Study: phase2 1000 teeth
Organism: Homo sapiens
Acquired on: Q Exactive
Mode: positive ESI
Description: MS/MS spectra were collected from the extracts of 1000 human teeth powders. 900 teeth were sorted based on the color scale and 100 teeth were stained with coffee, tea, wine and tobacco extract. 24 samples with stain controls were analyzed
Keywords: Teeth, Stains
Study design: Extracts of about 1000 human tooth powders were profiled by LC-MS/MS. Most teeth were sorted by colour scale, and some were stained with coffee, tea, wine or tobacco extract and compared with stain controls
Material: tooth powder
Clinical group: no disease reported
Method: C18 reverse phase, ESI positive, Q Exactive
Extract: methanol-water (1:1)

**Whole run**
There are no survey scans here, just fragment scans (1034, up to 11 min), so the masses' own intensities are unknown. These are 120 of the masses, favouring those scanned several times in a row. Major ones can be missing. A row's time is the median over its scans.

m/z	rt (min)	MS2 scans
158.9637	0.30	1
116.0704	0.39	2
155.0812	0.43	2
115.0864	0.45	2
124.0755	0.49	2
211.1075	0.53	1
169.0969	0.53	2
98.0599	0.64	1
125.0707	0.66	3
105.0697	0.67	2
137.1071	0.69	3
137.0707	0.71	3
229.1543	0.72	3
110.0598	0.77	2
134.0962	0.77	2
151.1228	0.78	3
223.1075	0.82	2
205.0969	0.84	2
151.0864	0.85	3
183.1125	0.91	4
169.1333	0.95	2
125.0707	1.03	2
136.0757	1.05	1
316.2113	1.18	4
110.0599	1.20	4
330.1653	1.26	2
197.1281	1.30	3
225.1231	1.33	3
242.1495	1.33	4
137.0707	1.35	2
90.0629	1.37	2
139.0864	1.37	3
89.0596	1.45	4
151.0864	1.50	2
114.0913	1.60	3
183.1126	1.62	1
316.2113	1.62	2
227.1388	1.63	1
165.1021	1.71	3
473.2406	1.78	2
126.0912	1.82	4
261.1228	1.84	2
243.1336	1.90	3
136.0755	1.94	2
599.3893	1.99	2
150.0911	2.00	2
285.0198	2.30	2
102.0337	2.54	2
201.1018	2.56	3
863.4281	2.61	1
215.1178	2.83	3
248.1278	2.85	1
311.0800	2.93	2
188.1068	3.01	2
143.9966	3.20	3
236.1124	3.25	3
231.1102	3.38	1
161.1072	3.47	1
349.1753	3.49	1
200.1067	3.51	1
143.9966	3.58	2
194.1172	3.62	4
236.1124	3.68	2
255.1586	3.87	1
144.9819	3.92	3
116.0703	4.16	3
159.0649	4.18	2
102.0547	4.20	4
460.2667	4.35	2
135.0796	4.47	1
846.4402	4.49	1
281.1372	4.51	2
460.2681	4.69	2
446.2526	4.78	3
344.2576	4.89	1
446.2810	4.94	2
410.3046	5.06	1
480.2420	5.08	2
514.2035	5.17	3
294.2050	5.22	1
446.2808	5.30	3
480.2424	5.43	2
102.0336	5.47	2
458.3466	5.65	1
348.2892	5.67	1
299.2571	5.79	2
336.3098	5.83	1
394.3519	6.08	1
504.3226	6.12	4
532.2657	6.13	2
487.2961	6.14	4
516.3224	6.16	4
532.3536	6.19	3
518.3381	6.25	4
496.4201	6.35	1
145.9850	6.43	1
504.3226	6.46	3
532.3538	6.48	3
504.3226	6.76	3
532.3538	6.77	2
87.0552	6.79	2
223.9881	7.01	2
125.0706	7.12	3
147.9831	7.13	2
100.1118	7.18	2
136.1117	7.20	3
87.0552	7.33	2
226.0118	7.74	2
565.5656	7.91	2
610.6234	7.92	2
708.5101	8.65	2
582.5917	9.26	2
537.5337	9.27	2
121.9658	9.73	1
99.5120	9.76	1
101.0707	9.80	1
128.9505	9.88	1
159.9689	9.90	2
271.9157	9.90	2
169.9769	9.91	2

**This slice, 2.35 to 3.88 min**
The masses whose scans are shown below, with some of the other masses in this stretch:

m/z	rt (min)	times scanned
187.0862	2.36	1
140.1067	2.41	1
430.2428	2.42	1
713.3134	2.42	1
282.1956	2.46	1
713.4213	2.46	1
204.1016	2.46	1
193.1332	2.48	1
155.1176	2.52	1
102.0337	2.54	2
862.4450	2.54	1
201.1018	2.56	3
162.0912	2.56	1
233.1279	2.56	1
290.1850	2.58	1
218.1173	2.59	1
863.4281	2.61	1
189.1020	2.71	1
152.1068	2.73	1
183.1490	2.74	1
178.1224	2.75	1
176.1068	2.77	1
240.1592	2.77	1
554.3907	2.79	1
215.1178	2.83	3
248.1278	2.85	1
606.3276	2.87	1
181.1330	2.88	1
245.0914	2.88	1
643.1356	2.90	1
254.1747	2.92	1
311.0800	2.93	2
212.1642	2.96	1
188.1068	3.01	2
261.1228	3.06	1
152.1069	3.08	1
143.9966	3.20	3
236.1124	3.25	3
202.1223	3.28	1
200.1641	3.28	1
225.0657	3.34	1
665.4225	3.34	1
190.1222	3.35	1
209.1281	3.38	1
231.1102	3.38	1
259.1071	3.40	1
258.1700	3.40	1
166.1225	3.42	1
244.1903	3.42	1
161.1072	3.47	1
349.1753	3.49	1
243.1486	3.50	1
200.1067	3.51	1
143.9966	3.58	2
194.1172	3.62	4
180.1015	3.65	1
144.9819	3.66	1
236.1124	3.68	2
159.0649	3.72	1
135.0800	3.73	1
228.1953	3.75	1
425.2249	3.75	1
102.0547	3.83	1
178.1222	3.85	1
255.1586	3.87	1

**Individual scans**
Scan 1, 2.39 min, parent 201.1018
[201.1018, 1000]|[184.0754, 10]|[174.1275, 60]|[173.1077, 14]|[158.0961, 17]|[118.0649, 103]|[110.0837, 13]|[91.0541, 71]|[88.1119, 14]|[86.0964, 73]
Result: C12H13N2O+; most likely C12H12N2O as [M+H]+. No structure assigned.
Peak assignments:
91.0541 = C7H7+
118.0649 = C8H8N+ (C4H5NO lost)
158.0961 = C11H12N+ (HNCO lost)
173.1077 = C11H13N2+ (CO lost)
184.0754 = C12H10NO+ (NH3 lost)
201.1018 = C12H13N2O+ (precursor)

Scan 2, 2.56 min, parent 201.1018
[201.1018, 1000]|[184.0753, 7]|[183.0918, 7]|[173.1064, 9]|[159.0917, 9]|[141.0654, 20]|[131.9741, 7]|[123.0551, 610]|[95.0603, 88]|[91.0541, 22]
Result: C12H13N2O+; most likely C12H12N2O as [M+H]+. No structure assigned.
Ranked candidates for C12H12N2O [M+H]+:
3-benzyl-5-methyl-1H-pyrazin-2-one, Cc1c[nH]c(=O)c(Cc2ccccc2)n1: 0.19
Cc1cnc(Cc2ccccc2)c(=O)[nH]1 (in silico): 0.04
other: 0.77
Peak assignments:
95.0603 = C5H7N2+
123.0551 = C6H7N2O+ (C6H6 lost)
201.1018 = C12H13N2O+ (precursor)

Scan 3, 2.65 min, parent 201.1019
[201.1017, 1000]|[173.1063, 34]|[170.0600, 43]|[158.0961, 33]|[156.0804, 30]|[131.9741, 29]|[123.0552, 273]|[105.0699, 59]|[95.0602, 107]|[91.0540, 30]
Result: Composition C12H13N2O+; not identified further.
Peak assignments:
91.0540 = C7H7+
95.0602 = C5H7N2+
105.0699 = C8H9+ (C4H4N2O lost)
123.0552 = C6H7N2O+ (C6H6 lost)
156.0804 = C11H10N+ (CH3NO lost)
158.0961 = C11H12N+ (HNCO lost)
170.0600 = C11H8NO+ (CH5N lost)
173.1063 = C11H13N2+ (CO lost)
201.1017 = C12H13N2O+ (precursor)

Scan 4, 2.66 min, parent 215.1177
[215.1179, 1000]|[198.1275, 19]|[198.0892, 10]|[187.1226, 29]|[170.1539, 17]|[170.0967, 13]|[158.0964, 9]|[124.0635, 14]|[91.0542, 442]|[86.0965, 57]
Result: C13H15N2O+; most likely C13H14N2O as [M+H]+. No structure assigned.
Peak assignments:
91.0542 = C7H7+
187.1226 = C12H15N2+ (CO lost)
215.1179 = C13H15N2O+ (precursor)

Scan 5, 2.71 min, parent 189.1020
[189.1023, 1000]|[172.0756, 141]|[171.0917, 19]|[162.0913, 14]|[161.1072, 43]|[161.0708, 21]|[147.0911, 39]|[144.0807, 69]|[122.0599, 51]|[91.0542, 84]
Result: Composition C11H13N2O+; not identified further.
Peak assignments:
91.0542 = C7H7+ (C4H6N2O lost)
122.0599 = C7H8NO+ (C4H5N lost)
144.0807 = C10H10N+ (CH3NO lost)
147.0911 = C9H11N2+ (C2H2O lost)
161.0708 = C9H9N2O+ (C2H4 lost)
161.1072 = C10H13N2+ (CO lost)
162.0913 = C10H12NO+ (HCN lost)
171.0917 = C11H11N2+ (H2O lost)
172.0756 = C11H10NO+ (NH3 lost)
189.1023 = C11H13N2O+ (precursor)

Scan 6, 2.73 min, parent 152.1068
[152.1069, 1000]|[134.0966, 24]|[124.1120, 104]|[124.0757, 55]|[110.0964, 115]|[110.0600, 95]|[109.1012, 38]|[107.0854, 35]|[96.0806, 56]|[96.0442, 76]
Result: Composition C9H14NO+; not identified further.
Peak assignments:
96.0442 = C5H6NO+ (C4H8 lost)
96.0806 = C6H10N+ (C3H4O lost)
107.0854 = C8H11+ (CH3NO lost)
109.1012 = C8H13+ (HNCO lost)
110.0600 = C6H8NO+ (C3H6 lost)
110.0964 = C7H12N+ (C2H2O lost)
124.0757 = C7H10NO+ (C2H4 lost)
124.1120 = C8H14N+ (CO lost)
134.0966 = C9H12N+ (H2O lost)
152.1069 = C9H14NO+ (precursor)

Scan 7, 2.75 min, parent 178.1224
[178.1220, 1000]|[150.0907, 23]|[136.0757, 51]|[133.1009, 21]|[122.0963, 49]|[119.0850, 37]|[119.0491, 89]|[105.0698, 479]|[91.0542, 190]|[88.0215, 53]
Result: C11H16NO+; most likely C11H15NO as [M+H]+. No structure assigned.
Peak assignments:
91.0542 = C7H7+ (C4H9NO lost)
105.0698 = C8H9+ (C3H7NO lost)
119.0491 = C8H7O+ (C3H9N lost)
119.0850 = C9H11+ (C2H5NO lost)
122.0963 = C8H12N+ (C3H4O lost)
133.1009 = C10H13+ (CH3NO lost)
136.0757 = C8H10NO+ (C3H6 lost)
150.0907 = C9H12NO+ (C2H4 lost)
178.1220 = C11H16NO+ (precursor)

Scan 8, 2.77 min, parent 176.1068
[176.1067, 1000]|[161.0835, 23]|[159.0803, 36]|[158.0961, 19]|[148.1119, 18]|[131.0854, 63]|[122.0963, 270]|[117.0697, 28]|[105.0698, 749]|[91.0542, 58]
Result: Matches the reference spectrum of C3 1 N-Acyl 2-phenylethylamine. Formula C11H13NO, ion [M+H]+, structure C=CC(=O)NCCc1ccccc1.
Peak assignments:
91.0542 = C7H7+ benzyl/tropylium
105.0698 = C8H9+ from *CCc1ccccc1
117.0697 = C9H9+ (C2H5NO lost)
122.0963 = C8H12N+ from *NCCc1ccccc1
131.0854 = C10H11+ (CH3NO lost)
148.1119 = C10H14N+ (CO lost)
158.0961 = C11H12N+ (H2O lost)
159.0803 = C11H11O+ (NH3 lost)
176.1067 = C11H14NO+ (precursor)

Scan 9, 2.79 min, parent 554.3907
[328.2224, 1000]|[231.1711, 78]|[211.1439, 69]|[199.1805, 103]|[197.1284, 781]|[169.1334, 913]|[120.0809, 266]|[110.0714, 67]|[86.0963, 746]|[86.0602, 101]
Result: C28H52N5O6+; most likely C28H51N5O6 as [M+H]+. No structure assigned. Likely class: Polypeptides.
Peak assignments:
86.0602 = C4H8NO+
86.0963 = C5H12N+
110.0714 = C5H8N3+
120.0809 = C8H10N+
169.1334 = C9H17N2O+
197.1284 = C10H17N2O2+
199.1805 = C11H23N2O+
211.1439 = C11H19N2O2+
231.1711 = C11H23N2O3+
328.2224 = C16H30N3O4+

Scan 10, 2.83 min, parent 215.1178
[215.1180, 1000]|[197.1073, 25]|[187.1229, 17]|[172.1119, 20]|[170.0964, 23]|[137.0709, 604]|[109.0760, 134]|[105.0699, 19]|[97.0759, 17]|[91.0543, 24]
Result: C13H15N2O+; most likely C13H14N2O as [M+H]+. No structure assigned.
Ranked candidates for C13H14N2O [M+H]+:
Butrepyrazinone, Cc1nc(Cc2ccccc2)c(=O)[nH]c1C: 0.36
6-benzyl-3,5-dimethyl-1H-pyrazin-2-one, Cc1nc(C)c(=O)[nH]c1Cc1ccccc1: 0.04
other: 0.60
Peak assignments:
91.0543 = C7H7+
109.0760 = C6H9N2+
137.0709 = C7H9N2O+ (C6H6 lost)
197.1073 = C13H13N2+ (H2O lost)
215.1180 = C13H15N2O+ (precursor)

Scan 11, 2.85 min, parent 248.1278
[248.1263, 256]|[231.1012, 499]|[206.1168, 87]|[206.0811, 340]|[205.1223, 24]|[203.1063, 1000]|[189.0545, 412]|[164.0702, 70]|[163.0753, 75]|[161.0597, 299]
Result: Composition C14H18NO3+; not identified further.
Peak assignments:
161.0597 = C10H9O2+ (C4H9NO lost)
163.0753 = C10H11O2+ (C4H7NO lost)
164.0702 = C9H10NO2+ (C5H8O lost)
189.0545 = C11H9O3+ (C3H9N lost)
203.1063 = C13H15O2+ (CH3NO lost)
206.0811 = C11H12NO3+ (C3H6 lost)
206.1168 = C12H16NO2+ (C2H2O lost)
231.1012 = C14H15O3+ (NH3 lost)
248.1263 = C14H18NO3+ (precursor)

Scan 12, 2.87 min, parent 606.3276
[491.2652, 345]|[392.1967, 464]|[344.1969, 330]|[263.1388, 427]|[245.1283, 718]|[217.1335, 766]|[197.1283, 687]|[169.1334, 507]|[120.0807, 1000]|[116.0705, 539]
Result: C33H44N5O6+; most likely C33H43N5O6 as [M+H]+. No structure assigned. Likely class: Polypeptides.
Ranked candidates for C33H43N5O6 [M+H]+:
CC(C)C(N)C(=O)N1CCCC1C(=O)NC(Cc1ccccc1)C(=O)NC(Cc1ccccc1)C(=O)N1CCCC1C(=O)O (in silico): 0.22
other: 0.78
Peak assignments:
116.0705 = C5H10NO2+
120.0807 = C8H10N+
169.1334 = C9H17N2O+
197.1283 = C10H17N2O2+
217.1335 = C13H17N2O+
245.1283 = C14H17N2O2+
263.1388 = C14H19N2O3+
344.1969 = C19H26N3O3+
392.1967 = C23H26N3O3+
491.2652 = C28H35N4O4+

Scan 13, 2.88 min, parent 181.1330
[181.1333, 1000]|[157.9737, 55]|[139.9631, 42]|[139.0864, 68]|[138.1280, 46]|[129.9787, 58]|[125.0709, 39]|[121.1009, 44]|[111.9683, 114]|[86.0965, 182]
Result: Composition C10H17N2O+; not identified further.
Peak assignments:
86.0965 = C5H12N+ (C5H5NO lost)
121.1009 = C9H13+ (CH4N2O lost)
125.0709 = C6H9N2O+ (C4H8 lost)
138.1280 = C9H16N+ (HNCO lost)
139.0864 = C7H11N2O+ (C3H6 lost)
181.1333 = C10H17N2O+ (precursor)

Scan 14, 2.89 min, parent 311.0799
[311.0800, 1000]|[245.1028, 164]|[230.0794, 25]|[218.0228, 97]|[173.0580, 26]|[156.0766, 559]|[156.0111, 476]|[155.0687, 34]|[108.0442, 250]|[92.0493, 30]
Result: C12H14N4O4S, seen as [M+H]+. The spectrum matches Sulfadimethoxine, COc1cc(NS(=O)(=O)c2ccc(N)cc2)nc(OC)n1 (MSI level 2). Belongs to Benzene and substituted derivatives.
Peak assignments:
92.0493 = C6H6N+ from *c1ccc(N)cc1
108.0442 = C6H6NO+
156.0111 = C6H6NO2S+ from *S(=O)(=O)c1ccc(N)cc1
156.0766 = C6H10N3O2+ from *Nc1cc(OC)nc(OC)n1
218.0228 = C6H8N3O4S+ from *S(=O)(=O)Nc1cc(OC)nc(OC)n1
245.1028 = C12H13N4O2+ (H2O2S lost)
311.0800 = C12H15N4O4S+ (precursor)

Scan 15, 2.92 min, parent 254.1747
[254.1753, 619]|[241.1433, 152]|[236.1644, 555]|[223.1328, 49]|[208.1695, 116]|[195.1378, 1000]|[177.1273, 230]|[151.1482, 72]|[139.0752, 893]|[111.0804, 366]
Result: C14H24NO3+; most likely C14H23NO3 as [M+H]+. No structure assigned.
Peak assignments:
111.0804 = C7H11O+
139.0752 = C8H11O2+
151.1482 = C11H19+
177.1273 = C12H17O+ (C2H7NO2 lost)
195.1378 = C12H19O2+ (C2H5NO lost)
208.1695 = C13H22NO+ (CH2O2 lost)
223.1328 = C13H19O3+ (CH5N lost)
236.1644 = C14H22NO2+ (H2O lost)
254.1753 = C14H24NO3+ (precursor)

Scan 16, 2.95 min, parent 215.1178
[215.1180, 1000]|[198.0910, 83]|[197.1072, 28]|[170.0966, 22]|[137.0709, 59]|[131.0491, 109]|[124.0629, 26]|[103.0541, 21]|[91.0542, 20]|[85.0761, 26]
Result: C13H15N2O+; most likely C13H14N2O as [M+H]+. No structure assigned.
Peak assignments:
85.0761 = C4H9N2+
91.0542 = C7H7+
103.0541 = C8H7+
124.0629 = C6H8N2O+•
131.0491 = C9H7O+ (C4H8N2 lost)
137.0709 = C7H9N2O+ (C6H6 lost)
170.0966 = C12H12N+ (CH3NO lost)
197.1072 = C13H13N2+ (H2O lost)
198.0910 = C13H12NO+ (NH3 lost)
215.1180 = C13H15N2O+ (precursor)

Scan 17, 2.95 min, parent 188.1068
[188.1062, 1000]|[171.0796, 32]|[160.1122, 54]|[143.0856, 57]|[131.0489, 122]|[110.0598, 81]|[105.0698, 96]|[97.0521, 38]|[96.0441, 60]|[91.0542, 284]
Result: Composition C12H14NO+; not identified further.
Peak assignments:
91.0542 = C7H7+ (C5H7NO lost)
96.0441 = C5H6NO+ (C7H8 lost)
105.0698 = C8H9+ (C4H5NO lost)
110.0598 = C6H8NO+ (C6H6 lost)
131.0489 = C9H7O+ (C3H7N lost)
143.0856 = C11H11+ (CH3NO lost)
160.1122 = C11H14N+ (CO lost)
171.0796 = C12H11O+ (NH3 lost)
188.1062 = C12H14NO+ (precursor)

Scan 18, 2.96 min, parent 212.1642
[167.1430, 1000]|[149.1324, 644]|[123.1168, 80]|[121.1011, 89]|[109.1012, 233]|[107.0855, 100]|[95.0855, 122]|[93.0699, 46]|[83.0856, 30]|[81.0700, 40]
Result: Composition C12H22NO2+; not identified further.
Peak assignments:
93.0699 = C7H9+
95.0855 = C7H11+
107.0855 = C8H11+
109.1012 = C8H13+
121.1011 = C9H13+ (C3H9NO2 lost)
123.1168 = C9H15+ (C3H7NO2 lost)
149.1324 = C11H17+ (CH5NO2 lost)
167.1430 = C11H19O+ (CH3NO lost)

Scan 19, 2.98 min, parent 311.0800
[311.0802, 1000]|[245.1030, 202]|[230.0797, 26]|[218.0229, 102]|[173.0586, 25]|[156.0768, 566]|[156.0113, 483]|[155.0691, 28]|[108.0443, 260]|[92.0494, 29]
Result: Level 2: Sulfadimethoxine | C12H14N4O4S | [M+H]+ | COc1cc(NS(=O)(=O)c2ccc(N)cc2)nc(OC)n1. Belongs to Benzenoids > Benzene and substituted derivatives.
Peak assignments:
92.0494 = C6H6N+ from *c1ccc(N)cc1
108.0443 = C6H6NO+
156.0113 = C6H6NO2S+ from *S(=O)(=O)c1ccc(N)cc1
156.0768 = C6H10N3O2+ from *Nc1cc(OC)nc(OC)n1
218.0229 = C6H8N3O4S+ from *S(=O)(=O)Nc1cc(OC)nc(OC)n1
245.1030 = C12H13N4O2+ (H2O2S lost)
311.0802 = C12H15N4O4S+ (precursor)

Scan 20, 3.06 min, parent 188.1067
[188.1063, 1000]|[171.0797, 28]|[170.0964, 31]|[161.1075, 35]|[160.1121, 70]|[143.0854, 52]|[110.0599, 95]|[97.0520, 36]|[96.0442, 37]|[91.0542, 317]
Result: Composition C12H14NO+; not identified further.
Peak assignments:
91.0542 = C7H7+ (C5H7NO lost)
96.0442 = C5H6NO+ (C7H8 lost)
110.0599 = C6H8NO+ (C6H6 lost)
143.0854 = C11H11+ (CH3NO lost)
160.1121 = C11H14N+ (CO lost)
170.0964 = C12H12N+ (H2O lost)
171.0797 = C12H11O+ (NH3 lost)
188.1063 = C12H14NO+ (precursor)

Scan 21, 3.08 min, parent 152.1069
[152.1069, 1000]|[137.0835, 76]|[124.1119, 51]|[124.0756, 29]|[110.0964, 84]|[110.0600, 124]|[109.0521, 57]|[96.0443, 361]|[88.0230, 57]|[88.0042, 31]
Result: Composition C9H14NO+; not identified further.
Peak assignments:
96.0443 = C5H6NO+ (C4H8 lost)
109.0521 = C6H7NO+•
110.0600 = C6H8NO+ (C3H6 lost)
110.0964 = C7H12N+ (C2H2O lost)
124.0756 = C7H10NO+ (C2H4 lost)
124.1119 = C8H14N+ (CO lost)
137.0835 = C8H11NO+•
152.1069 = C9H14NO+ (precursor)

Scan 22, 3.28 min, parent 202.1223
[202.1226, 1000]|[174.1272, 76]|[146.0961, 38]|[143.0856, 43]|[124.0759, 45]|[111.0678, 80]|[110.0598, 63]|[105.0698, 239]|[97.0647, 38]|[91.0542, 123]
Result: Composition C13H16NO+; not identified further.
Peak assignments:
91.0542 = C7H7+
97.0647 = C6H9O+
105.0698 = C8H9+ (C5H7NO lost)
110.0598 = C6H8NO+ (C7H8 lost)
124.0759 = C7H10NO+ (C6H6 lost)
143.0856 = C11H11+ (C2H5NO lost)
146.0961 = C10H12N+ (C3H4O lost)
174.1272 = C12H16N+ (CO lost)
202.1226 = C13H16NO+ (precursor)

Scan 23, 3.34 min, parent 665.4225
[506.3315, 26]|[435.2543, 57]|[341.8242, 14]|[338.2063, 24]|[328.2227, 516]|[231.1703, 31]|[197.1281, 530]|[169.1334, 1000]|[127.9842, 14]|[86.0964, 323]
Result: C33H57N6O8+; most likely C33H56N6O8 as [M+H]+. No structure assigned. Likely class: Polypeptides.
Peak assignments:
86.0964 = C5H12N+
169.1334 = C9H17N2O+
197.1281 = C10H17N2O2+
328.2227 = C16H30N3O4+
435.2543 = C17H35N6O7+

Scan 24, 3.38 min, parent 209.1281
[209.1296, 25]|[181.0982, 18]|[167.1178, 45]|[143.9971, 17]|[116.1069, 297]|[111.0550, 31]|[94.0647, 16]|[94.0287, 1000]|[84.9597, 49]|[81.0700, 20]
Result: Composition C11H17N2O2+; not identified further.
Peak assignments:
94.0287 = C5H4NO+
116.1069 = C6H14NO+ (C5H3NO lost)
167.1178 = C9H15N2O+ (C2H2O lost)
209.1296 = C11H17N2O2+ (precursor)

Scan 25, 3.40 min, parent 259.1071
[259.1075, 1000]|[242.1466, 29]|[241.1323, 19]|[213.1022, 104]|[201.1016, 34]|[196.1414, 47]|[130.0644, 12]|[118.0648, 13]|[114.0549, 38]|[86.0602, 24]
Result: Composition C14H15N2O3+; not identified further.
Peak assignments:
86.0602 = C4H8NO+
114.0549 = C5H8NO2+
118.0648 = C8H8N+
130.0644 = C9H8N+
201.1016 = C12H13N2O+ (C2H2O2 lost)
213.1022 = C13H13N2O+ (CH2O2 lost)
259.1075 = C14H15N2O3+ (precursor)

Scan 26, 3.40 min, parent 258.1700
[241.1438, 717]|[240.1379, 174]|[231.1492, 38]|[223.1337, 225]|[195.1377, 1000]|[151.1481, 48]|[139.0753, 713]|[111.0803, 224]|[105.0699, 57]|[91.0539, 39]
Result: Composition C13H24NO4+; not identified further.
Peak assignments:
105.0699 = C8H9+
111.0803 = C7H11O+
139.0753 = C8H11O2+
151.1481 = C11H19+
195.1377 = C12H19O2+ (CH5NO2 lost)
223.1337 = C13H19O3+ (H2O + NH3 lost)
241.1438 = C13H21O4+ (NH3 lost)

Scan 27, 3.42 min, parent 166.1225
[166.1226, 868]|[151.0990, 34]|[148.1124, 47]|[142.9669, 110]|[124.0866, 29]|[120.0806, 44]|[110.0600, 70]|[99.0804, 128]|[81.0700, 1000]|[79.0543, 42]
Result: Composition C10H16NO+; not identified further.
Peak assignments:
79.0543 = C6H7+ (C4H9NO lost)
81.0700 = C6H9+ (C4H7NO lost)
99.0804 = C6H11O+ (C4H5N lost)
110.0600 = C6H8NO+ (C4H8 lost)
120.0806 = C8H10N+ (C2H6O lost)
148.1124 = C10H14N+ (H2O lost)
166.1226 = C10H16NO+ (precursor)

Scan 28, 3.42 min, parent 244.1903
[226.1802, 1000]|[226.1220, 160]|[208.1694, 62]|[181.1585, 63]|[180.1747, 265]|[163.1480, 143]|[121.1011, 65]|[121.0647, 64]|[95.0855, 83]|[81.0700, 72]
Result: C13H26NO3+; most likely C13H25NO3 as [M+H]+. No structure assigned.
Ranked candidates for C13H25NO3 [M+H]+:
N-Undecanoylglycine, CCCCCCCCCCC(=O)NCC(=O)O: 0.12
13-amino-13-oxotridecanoic acid, NC(=O)CCCCCCCCCCCC(=O)O (in silico): 0.11
other: 0.77
Peak assignments:
81.0700 = C6H9+
95.0855 = C7H11+
121.0647 = C8H9O+
121.1011 = C9H13+
163.1480 = C12H19+
180.1747 = C12H22N+ (CH2O2 + H2O lost)
181.1585 = C12H21O+ (CH5NO2 lost)
208.1694 = C13H22NO+ (2 H2O lost)
226.1802 = C13H24NO2+ (H2O lost)

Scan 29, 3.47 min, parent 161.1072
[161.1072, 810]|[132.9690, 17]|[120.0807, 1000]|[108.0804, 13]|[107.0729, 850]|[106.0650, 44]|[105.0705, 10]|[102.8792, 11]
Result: Composition C10H13N2+; not identified further. Likely class: Organonitrogen compounds.
Peak assignments:
106.0650 = C7H8N+ (C3H5N lost)
107.0729 = C7H9N+•
120.0807 = C8H10N+ (C2H3N lost)
161.1072 = C10H13N2+ (precursor)

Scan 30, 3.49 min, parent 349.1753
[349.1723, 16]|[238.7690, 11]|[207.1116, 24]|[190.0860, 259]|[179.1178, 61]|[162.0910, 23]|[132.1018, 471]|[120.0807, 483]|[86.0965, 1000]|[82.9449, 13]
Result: C18H25N2O5+; most likely C18H24N2O5 as [M+H]+. No structure assigned. Likely class: Carboxylic acids and derivatives.
Peak assignments:
86.0965 = C5H12N+
120.0807 = C8H10N+
132.1018 = C6H14NO2+
179.1178 = C10H15N2O+
190.0860 = C11H12NO2+
349.1723 = C18H25N2O5+ (precursor)

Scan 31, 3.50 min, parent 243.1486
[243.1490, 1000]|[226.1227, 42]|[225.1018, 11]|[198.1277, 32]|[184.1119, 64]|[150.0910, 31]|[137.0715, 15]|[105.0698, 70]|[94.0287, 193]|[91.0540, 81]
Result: C15H19N2O+; most likely C15H18N2O as [M+H]+. No structure assigned.
Ranked candidates for C15H18N2O [M+H]+:
CC(C)C=C1N=C(CCc2ccccc2)NC1=O (in silico): 0.13
other: 0.87
Peak assignments:
91.0540 = C7H7+
94.0287 = C5H4NO+
105.0698 = C8H9+
137.0715 = C7H9N2O+
150.0910 = C9H12NO+ (C6H7N lost)
184.1119 = C13H14N+ (C2H5NO lost)
198.1277 = C14H16N+ (CH3NO lost)
226.1227 = C15H16NO+ (NH3 lost)
243.1490 = C15H19N2O+ (precursor)

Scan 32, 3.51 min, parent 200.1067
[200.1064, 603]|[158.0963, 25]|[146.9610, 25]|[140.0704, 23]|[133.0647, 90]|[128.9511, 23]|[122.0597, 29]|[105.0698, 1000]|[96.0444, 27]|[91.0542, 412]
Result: Composition C13H14NO+; not identified further.
Peak assignments:
91.0542 = C7H7+
105.0698 = C8H9+ (C5H5NO lost)
133.0647 = C9H9O+ (C4H5N lost)
200.1064 = C13H14NO+ (precursor)

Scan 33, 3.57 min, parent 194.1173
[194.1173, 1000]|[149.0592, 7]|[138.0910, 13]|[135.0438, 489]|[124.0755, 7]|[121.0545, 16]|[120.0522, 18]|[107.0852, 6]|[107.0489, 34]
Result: Composition C11H16NO2+; not identified further.
Peak assignments:
107.0489 = C7H7O+ (C4H9NO lost)
135.0438 = C8H7O2+ (C3H9N lost)
194.1173 = C11H16NO2+ (precursor)

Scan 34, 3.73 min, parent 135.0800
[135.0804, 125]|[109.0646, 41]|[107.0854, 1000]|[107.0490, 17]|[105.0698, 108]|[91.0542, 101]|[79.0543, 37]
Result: Composition C9H11O+; not identified further. Likely class: Benzene and substituted derivatives.
Peak assignments:
91.0542 = C7H7+ (C2H4O lost)
105.0698 = C8H9+ (CH2O lost)
107.0854 = C8H11+ (CO lost)
109.0646 = C7H9O+ (C2H2 lost)
135.0804 = C9H11O+ (precursor)

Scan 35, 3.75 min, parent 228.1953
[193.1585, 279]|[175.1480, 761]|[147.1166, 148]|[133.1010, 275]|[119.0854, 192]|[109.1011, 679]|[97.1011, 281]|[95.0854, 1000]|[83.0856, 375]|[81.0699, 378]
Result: Composition C13H26NO2+; not identified further. Likely class: Fatty Acyls.
Peak assignments:
81.0699 = C6H9+
83.0856 = C6H11+
95.0854 = C7H11+
97.1011 = C7H13+
109.1011 = C8H13+
119.0854 = C9H11+
133.1010 = C10H13+
147.1166 = C11H15+
175.1480 = C13H19+ (2 H2O + NH3 lost)
193.1585 = C13H21O+ (H2O + NH3 lost)

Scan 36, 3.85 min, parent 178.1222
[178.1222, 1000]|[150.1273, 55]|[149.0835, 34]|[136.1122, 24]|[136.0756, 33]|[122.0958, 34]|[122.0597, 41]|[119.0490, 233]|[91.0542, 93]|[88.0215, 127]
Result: Composition C11H16NO+; not identified further.
Ranked candidates for C11H16NO [M]+:
trimethyl(phenacyl)azanium, C[N+](C)(C)CC(=O)c1ccccc1: 0.15
(2-formylphenyl)methyl-trimethylazanium, C[N+](C)(C)Cc1ccccc1C=O: 0.05
other: 0.80
Peak assignments:
91.0542 = C7H7+ (C4H9NO lost)
119.0490 = C8H7O+ (C3H9N lost)
122.0597 = C7H8NO+ (C4H8 lost)
122.0958 = C8H12N+ (C3H4O lost)
136.0756 = C8H10NO+ (C3H6 lost)
136.1122 = C9H14N+ (C2H2O lost)
149.0835 = C9H11NO+•
150.1273 = C10H16N+ (CO lost)
178.1222 = C11H16NO+ (precursor)

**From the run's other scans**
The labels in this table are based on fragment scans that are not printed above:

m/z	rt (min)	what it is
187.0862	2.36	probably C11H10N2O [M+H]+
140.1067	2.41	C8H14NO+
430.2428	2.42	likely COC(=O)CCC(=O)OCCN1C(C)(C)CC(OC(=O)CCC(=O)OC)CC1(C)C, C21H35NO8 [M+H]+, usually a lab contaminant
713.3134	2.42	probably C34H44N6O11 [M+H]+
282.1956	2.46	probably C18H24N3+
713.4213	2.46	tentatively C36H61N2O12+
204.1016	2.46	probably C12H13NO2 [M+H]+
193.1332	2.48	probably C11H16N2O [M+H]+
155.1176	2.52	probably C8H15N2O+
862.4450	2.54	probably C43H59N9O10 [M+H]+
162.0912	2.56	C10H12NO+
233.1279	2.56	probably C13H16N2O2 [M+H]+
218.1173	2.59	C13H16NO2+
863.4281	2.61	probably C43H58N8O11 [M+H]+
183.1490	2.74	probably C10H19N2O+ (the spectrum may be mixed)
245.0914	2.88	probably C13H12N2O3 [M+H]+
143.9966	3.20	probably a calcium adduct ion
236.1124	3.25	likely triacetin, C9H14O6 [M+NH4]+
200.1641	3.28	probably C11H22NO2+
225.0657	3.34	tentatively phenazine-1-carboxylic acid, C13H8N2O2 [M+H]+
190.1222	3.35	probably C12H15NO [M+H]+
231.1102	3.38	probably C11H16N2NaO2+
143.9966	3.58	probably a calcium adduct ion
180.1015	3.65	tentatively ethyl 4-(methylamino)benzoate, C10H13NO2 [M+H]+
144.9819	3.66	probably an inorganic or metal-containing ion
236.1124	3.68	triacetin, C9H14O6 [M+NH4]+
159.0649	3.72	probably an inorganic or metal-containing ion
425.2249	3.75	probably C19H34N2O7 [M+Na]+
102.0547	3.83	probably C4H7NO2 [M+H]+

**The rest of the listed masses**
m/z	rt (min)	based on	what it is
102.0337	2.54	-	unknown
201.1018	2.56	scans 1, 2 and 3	probably C12H12N2O [M+H]+
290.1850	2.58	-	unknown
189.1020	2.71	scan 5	C11H13N2O+
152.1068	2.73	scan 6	C9H14NO+
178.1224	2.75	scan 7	probably C11H15NO [M+H]+
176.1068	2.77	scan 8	putatively C3 1 N-Acyl 2-phenylethylamine, C11H13NO [M+H]+
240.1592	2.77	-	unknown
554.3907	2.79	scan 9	probably C28H51N5O6 [M+H]+
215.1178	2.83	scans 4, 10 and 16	probably C13H14N2O [M+H]+
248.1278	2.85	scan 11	C14H18NO3+
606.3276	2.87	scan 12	probably C33H43N5O6 [M+H]+
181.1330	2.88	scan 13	C10H17N2O+
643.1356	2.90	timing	probably [2M+Na]+ of the molecule that gives 311.0800 (putatively Sulfadimethoxine), often an added standard
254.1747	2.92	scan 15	probably C14H23NO3 [M+H]+
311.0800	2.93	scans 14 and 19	putatively Sulfadimethoxine, C12H14N4O4S [M+H]+, often an added standard
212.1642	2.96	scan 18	C12H22NO2+
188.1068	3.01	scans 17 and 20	C12H14NO+
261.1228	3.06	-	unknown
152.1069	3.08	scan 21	C9H14NO+
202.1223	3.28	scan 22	C13H16NO+
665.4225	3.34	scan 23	probably C33H56N6O8 [M+H]+
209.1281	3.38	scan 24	C11H17N2O2+
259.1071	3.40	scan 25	C14H15N2O3+
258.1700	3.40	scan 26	C13H24NO4+
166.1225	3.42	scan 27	C10H16NO+
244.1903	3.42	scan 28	probably C13H25NO3 [M+H]+
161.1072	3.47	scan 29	C10H13N2+
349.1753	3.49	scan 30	probably C18H24N2O5 [M+H]+
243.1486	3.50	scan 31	probably C15H18N2O [M+H]+
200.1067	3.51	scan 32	C13H14NO+
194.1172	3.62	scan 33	C11H16NO2+
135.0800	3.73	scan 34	C9H11O+
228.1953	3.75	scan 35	C13H26NO2+
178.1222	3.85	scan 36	C11H16NO+
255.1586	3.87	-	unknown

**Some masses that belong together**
- At 2.93 min, 2 masses probably come from one molecule, putatively Sulfadimethoxine (C12H14N4O4S), often an added standard: 311.0800 [M+H]+ and 643.1356 [2M+Na]+.